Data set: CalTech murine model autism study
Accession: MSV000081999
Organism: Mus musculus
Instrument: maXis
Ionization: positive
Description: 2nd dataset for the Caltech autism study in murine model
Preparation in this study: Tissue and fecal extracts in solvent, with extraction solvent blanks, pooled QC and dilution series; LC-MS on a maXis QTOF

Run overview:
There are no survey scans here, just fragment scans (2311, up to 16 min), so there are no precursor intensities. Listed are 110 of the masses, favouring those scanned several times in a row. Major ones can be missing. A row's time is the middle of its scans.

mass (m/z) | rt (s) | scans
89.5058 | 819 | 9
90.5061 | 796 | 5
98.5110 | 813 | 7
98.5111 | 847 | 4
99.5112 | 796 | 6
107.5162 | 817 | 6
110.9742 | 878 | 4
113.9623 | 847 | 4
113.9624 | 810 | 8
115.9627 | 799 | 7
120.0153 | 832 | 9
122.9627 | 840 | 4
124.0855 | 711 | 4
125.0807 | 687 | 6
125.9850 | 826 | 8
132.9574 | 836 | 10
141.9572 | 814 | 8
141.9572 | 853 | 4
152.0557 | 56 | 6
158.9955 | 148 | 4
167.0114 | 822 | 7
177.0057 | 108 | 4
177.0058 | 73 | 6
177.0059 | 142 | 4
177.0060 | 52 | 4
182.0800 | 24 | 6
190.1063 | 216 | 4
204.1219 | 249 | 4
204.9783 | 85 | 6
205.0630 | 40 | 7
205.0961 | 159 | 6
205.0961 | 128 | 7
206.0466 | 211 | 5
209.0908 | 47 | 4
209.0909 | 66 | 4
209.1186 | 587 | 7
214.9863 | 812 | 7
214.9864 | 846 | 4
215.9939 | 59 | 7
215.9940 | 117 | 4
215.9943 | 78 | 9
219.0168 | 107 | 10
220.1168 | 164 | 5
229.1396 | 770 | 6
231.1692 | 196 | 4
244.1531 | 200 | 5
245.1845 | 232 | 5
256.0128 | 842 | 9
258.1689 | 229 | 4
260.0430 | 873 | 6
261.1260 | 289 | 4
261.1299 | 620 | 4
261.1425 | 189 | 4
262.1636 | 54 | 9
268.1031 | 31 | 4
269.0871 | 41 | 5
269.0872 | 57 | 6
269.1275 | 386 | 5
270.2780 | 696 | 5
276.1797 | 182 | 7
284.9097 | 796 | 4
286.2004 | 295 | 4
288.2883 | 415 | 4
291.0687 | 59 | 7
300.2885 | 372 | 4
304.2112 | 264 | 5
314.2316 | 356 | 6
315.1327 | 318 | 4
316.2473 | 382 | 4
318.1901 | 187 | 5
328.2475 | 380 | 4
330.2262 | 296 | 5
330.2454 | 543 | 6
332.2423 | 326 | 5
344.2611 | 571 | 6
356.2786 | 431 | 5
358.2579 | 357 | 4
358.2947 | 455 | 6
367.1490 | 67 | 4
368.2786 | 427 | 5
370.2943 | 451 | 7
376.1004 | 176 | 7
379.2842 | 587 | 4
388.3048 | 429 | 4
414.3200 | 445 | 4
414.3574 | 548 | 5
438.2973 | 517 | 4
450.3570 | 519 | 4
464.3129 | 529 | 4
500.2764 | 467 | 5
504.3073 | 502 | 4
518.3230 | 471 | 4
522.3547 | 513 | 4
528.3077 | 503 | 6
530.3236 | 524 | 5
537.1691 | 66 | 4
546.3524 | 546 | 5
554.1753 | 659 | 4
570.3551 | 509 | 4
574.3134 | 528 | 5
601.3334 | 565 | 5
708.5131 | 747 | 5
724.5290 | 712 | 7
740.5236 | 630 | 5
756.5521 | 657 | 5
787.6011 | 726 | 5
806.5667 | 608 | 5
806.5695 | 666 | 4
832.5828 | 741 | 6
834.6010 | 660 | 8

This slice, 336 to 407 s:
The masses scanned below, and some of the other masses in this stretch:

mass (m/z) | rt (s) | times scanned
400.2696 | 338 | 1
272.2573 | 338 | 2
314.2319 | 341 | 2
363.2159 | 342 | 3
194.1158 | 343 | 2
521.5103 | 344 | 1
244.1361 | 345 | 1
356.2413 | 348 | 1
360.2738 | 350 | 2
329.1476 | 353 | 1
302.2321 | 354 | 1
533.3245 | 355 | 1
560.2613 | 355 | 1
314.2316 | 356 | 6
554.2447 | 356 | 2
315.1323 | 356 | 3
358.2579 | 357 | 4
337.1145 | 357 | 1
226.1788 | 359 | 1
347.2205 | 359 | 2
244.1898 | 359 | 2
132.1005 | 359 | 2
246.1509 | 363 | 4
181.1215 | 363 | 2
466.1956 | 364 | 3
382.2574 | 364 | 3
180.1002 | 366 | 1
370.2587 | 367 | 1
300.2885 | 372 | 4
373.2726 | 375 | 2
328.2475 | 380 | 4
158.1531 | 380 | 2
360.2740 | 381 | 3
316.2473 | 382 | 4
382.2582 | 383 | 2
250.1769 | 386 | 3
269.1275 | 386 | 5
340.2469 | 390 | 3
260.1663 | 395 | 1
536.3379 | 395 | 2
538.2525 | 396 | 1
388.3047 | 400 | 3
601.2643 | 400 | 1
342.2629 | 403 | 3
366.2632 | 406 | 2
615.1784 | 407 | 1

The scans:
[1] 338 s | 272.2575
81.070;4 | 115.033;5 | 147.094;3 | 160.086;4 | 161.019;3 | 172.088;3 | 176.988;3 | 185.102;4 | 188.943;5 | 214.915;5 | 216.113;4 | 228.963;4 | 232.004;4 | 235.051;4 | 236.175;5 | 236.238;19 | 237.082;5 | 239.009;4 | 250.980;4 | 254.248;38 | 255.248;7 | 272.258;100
Composition C16H34NO2+; not identified further.

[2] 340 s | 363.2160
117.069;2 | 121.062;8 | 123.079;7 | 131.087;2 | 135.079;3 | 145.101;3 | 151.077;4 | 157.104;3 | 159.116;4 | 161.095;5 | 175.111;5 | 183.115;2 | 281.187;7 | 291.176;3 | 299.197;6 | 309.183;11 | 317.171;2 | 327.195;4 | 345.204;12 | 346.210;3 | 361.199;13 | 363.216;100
Precursor loses H2O to 345.204, C2H6O to 317.171, 3 H2O to 309.183. Assigned product ions: 345.204 C21H29O4+, 309.183 C21H25O2+, 281.187 C20H25O+, 123.079 C8H11O+. Composition C21H31O5+; not identified further.

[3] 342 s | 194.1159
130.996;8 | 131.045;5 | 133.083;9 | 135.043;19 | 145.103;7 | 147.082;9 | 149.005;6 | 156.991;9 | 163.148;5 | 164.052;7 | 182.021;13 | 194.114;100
Precursor loses C3H9N to 135.043. Ion formula probably C11H16NO2+. A better scan would help confirm this.

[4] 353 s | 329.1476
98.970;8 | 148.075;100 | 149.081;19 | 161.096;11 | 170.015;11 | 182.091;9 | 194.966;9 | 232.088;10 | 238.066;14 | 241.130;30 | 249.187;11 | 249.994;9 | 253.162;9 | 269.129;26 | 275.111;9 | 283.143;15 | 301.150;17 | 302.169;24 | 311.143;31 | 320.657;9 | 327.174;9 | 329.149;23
Precursor loses CO to 301.150. Ion formula probably C18H21N2O4+.

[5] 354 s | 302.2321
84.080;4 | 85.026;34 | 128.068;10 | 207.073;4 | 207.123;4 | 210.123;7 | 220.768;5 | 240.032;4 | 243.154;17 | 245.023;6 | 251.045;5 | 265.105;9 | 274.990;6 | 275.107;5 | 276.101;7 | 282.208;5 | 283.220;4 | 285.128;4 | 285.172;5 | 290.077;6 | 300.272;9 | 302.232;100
Ion formula probably C16H32NO4+.

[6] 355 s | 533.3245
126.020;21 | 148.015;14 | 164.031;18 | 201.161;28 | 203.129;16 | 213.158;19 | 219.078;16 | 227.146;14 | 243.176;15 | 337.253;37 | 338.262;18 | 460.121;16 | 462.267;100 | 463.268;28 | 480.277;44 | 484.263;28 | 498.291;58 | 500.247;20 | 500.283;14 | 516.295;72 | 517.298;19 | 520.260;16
Precursor loses NH3 to 516.295. Tentatively Taurocholic acid, CC(CCC(=O)NCCS(=O)(=O)O)C1CCC2C3C(O)CC4CC(O)CCC4(C)C3CC(O)C12C (C26H45NO7S, [M+NH4]+). Likely class: Steroids and steroid derivatives.
Possible structures for C26H45NO7S [M+NH4]+ (probability):
Taurocholic acid, CC(CCC(=O)NCCS(=O)(=O)O)C1CCC2C3C(O)CC4CC(O)CCC4(C)C3CC(O)C12C (0.63)
CC(CCC(=O)NCCS(=O)(=O)O)C1CCC2C3(O)CCC4CC(O)CCC4(C)C3CC(O)C12C (0.11)
CC1CC(O)CC2CC(O)C3C(CC(O)C4(C)C(C(C)CCC(=O)NCCS(=O)(=O)O)CCC34)C12 (0.04)
CC(CCC(=O)NCCS(=O)(=O)O)C1CCC2(O)C3C(O)CC4CC(O)CCC4(C)C3CCC12C (0.03)
other (0.19)

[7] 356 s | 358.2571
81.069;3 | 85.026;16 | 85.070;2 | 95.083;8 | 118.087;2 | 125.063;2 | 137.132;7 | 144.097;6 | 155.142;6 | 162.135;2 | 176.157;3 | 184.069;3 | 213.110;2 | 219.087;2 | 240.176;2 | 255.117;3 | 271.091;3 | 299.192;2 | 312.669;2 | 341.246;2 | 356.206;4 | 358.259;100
Ion formula probably C19H36NO5+.

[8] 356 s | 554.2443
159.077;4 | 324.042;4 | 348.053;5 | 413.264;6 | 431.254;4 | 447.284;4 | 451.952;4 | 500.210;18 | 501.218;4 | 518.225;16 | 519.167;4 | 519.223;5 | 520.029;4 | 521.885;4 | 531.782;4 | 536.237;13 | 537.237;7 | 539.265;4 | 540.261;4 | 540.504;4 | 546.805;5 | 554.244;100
Precursor loses 3 H2O to 500.210. Ranked ion formulas (unconfirmed): C30H37FN3O4S+, score 0.10. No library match.

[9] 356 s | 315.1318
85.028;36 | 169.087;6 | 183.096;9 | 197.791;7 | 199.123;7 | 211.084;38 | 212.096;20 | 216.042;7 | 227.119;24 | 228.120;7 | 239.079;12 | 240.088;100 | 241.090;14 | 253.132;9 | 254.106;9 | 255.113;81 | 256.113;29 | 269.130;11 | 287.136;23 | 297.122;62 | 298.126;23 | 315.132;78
Precursor loses CO to 287.136. Ion C17H19N2O4+, likely [M+H]+ of C17H18N2O4; structure open. A better scan would help confirm this.

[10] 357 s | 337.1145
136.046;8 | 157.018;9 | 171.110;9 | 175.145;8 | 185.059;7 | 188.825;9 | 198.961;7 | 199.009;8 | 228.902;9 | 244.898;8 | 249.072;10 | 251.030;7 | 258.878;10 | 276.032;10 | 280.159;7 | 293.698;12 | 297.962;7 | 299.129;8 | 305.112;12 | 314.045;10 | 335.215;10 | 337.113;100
Appears at about the same time as scan 9, and the two masses fit one molecule, C17H18N2O4, as [M+H]+ there and [M+Na]+ here. The ion is then C17H18N2NaO4+.

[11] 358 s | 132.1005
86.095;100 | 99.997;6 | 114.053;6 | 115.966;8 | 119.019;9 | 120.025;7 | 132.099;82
Precursor loses CH2O2 to 86.095. Tentatively Leucine, CC(C)CC(N)C(=O)O or a related isomer (C6H13NO2, [M+H]+).

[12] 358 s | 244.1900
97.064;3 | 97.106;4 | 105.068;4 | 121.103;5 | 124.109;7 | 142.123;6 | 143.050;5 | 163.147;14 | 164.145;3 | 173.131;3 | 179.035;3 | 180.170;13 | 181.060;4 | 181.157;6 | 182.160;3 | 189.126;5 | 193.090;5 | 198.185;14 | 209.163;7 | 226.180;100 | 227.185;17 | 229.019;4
Ion C13H26NO3+, likely [M+H]+ of C13H25NO3; structure open. A better scan would help confirm this.

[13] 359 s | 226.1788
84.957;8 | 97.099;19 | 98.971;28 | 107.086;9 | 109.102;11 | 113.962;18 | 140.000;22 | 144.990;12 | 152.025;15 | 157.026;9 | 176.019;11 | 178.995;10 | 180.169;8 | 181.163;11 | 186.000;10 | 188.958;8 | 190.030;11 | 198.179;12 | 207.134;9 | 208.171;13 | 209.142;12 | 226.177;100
Ion formula probably C13H24NO2+. Much of the strong signal is not assigned to this ion.

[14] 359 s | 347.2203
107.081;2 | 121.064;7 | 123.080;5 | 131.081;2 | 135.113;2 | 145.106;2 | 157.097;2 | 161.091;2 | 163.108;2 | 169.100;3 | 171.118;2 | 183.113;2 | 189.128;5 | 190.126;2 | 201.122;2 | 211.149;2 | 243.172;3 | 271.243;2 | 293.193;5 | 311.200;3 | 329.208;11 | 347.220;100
Precursor loses H2O to 329.208, 2 H2O to 311.200. Assigned ions: 329.208 C21H29O3+, 121.064 C8H9O+. Tentatively Corticosterone, CC12CCC(=O)C=C1CCC1C2C(O)CC2(C)C(C(=O)CO)CCC12 or a related isomer (C21H30O4, [M+H]+).

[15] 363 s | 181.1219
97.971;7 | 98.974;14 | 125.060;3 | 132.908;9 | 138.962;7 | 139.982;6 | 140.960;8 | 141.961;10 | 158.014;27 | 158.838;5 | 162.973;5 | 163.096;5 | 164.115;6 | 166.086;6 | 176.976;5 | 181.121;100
Precursor loses C4H8 to 125.060. Ion formula probably C11H17O2+. A better scan would help confirm this.

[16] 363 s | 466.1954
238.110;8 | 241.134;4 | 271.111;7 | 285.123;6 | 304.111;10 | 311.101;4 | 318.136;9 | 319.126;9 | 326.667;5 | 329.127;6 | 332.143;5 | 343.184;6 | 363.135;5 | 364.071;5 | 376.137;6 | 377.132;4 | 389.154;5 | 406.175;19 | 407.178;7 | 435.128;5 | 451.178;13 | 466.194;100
Precursor loses C2H4O2 to 406.175. No confident formula. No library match.

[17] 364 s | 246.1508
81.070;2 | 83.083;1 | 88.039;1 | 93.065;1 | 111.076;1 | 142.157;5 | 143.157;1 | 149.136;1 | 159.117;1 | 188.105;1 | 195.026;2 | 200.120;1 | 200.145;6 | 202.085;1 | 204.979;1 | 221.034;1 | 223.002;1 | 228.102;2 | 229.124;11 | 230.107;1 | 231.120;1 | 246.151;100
Precursor loses NH3 to 229.124, CH2O2 to 200.145. Assigned ions: 229.124 C12H21O2S+, 200.145 C11H22NS+, 142.157 C9H20N+. Ion formula probably C12H24NO2S+.

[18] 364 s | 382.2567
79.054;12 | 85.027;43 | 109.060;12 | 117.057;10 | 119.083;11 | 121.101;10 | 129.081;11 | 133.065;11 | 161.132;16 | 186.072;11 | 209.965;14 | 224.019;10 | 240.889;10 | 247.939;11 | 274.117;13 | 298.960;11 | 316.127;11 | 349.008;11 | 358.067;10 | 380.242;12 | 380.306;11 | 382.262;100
Fragments with one fitting formula: 161.132 C12H17+, 121.101 C9H13+, 85.027 C4H5O2+, 79.054 C6H7+. No confident formula. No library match.

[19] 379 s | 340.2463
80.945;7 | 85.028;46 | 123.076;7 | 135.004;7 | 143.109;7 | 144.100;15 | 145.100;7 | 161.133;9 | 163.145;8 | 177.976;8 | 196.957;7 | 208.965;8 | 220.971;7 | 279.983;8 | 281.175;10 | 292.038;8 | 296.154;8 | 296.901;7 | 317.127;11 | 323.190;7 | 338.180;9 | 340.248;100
Lipid: CAR 12:2 (C19H33NO4, [M+H]+). Double-bond position and branching are not determined.

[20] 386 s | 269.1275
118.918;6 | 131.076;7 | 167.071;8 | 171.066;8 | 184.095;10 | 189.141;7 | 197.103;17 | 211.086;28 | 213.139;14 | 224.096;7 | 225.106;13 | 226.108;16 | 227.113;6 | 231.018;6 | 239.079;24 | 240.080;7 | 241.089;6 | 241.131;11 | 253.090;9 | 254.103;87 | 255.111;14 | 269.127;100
Ion C16H17N2O2+, likely [M+H]+ of C16H16N2O2; structure open.

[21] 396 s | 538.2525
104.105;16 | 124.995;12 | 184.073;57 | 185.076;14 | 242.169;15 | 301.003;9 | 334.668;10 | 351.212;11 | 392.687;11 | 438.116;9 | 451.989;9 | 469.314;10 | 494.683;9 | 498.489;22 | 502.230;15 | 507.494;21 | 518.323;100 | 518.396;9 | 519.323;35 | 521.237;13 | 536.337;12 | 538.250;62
Precursor loses 2 H2O to 502.230. Fragments with one fitting formula: 104.105 C5H14NO+. Possible markers: 104.105 (choline). No confident formula. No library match.

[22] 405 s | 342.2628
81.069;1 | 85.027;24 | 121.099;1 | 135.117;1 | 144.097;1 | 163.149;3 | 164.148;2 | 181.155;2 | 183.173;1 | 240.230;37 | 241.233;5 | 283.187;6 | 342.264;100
Composition C19H36NO4+; not identified further.

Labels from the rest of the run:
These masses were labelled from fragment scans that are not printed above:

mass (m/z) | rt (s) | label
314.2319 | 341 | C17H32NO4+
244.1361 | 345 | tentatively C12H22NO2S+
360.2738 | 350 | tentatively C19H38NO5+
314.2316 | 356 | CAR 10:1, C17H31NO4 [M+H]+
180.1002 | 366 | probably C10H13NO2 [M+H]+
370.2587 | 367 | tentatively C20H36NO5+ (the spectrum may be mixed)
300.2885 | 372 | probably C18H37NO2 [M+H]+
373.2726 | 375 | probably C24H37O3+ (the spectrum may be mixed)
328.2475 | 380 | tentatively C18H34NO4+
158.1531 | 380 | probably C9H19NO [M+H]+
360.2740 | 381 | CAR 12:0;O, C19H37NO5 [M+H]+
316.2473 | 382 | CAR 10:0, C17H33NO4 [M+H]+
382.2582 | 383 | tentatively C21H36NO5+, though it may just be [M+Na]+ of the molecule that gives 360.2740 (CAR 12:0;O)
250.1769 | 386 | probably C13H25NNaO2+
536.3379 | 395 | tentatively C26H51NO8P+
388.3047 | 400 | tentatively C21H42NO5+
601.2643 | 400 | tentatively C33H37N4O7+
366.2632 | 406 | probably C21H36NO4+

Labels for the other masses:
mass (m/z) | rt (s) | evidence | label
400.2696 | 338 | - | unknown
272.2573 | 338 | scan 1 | probably C16H34NO2+
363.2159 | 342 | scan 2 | C21H31O5+
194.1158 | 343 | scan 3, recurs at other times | tentatively C11H16NO2+ (perhaps background, or a peak's tail)
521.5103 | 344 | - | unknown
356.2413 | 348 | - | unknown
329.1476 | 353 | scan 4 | tentatively C18H21N2O4+
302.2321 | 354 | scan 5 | tentatively C16H32NO4+
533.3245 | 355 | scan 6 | tentatively Taurocholic acid, C26H45NO7S [M+NH4]+
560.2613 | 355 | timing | probably [M+2Na-H]+ of the molecule that gives 533.3245 (tentatively Taurocholic acid)
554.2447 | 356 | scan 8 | unknown
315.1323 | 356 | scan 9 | probably C17H18N2O4 [M+H]+
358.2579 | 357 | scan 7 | tentatively C19H36NO5+
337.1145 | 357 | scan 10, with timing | probably [M+Na]+ of the molecule that gives 315.1323 (C17H18N2O4)
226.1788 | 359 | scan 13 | tentatively C13H24NO2+ (the spectrum may be mixed)
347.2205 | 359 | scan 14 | tentatively Corticosterone or an isomer, C21H30O4 [M+H]+
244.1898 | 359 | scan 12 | probably C13H25NO3 [M+H]+
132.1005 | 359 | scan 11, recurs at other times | tentatively Leucine or an isomer, C6H13NO2 [M+H]+ (perhaps background, or a peak's tail)
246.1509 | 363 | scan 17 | tentatively C12H24NO2S+
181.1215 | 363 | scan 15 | tentatively C11H17O2+
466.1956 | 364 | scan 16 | unknown
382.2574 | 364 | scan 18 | unknown
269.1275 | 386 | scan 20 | probably C16H16N2O2 [M+H]+
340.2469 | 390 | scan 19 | CAR 12:2, C19H33NO4 [M+H]+
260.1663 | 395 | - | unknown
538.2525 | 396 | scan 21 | unknown
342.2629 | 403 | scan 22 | C19H36NO4+
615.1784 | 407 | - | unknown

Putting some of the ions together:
- At 355 s, 2 masses probably come from one molecule, tentatively Taurocholic acid (C26H45NO7S): 533.3245 [M+NH4]+ and 560.2613 [M+2Na-H]+.
- At 356 s, 2 masses probably come from one molecule, C17H18N2O4: 315.1323 [M+H]+ and 337.1145 [M+Na]+.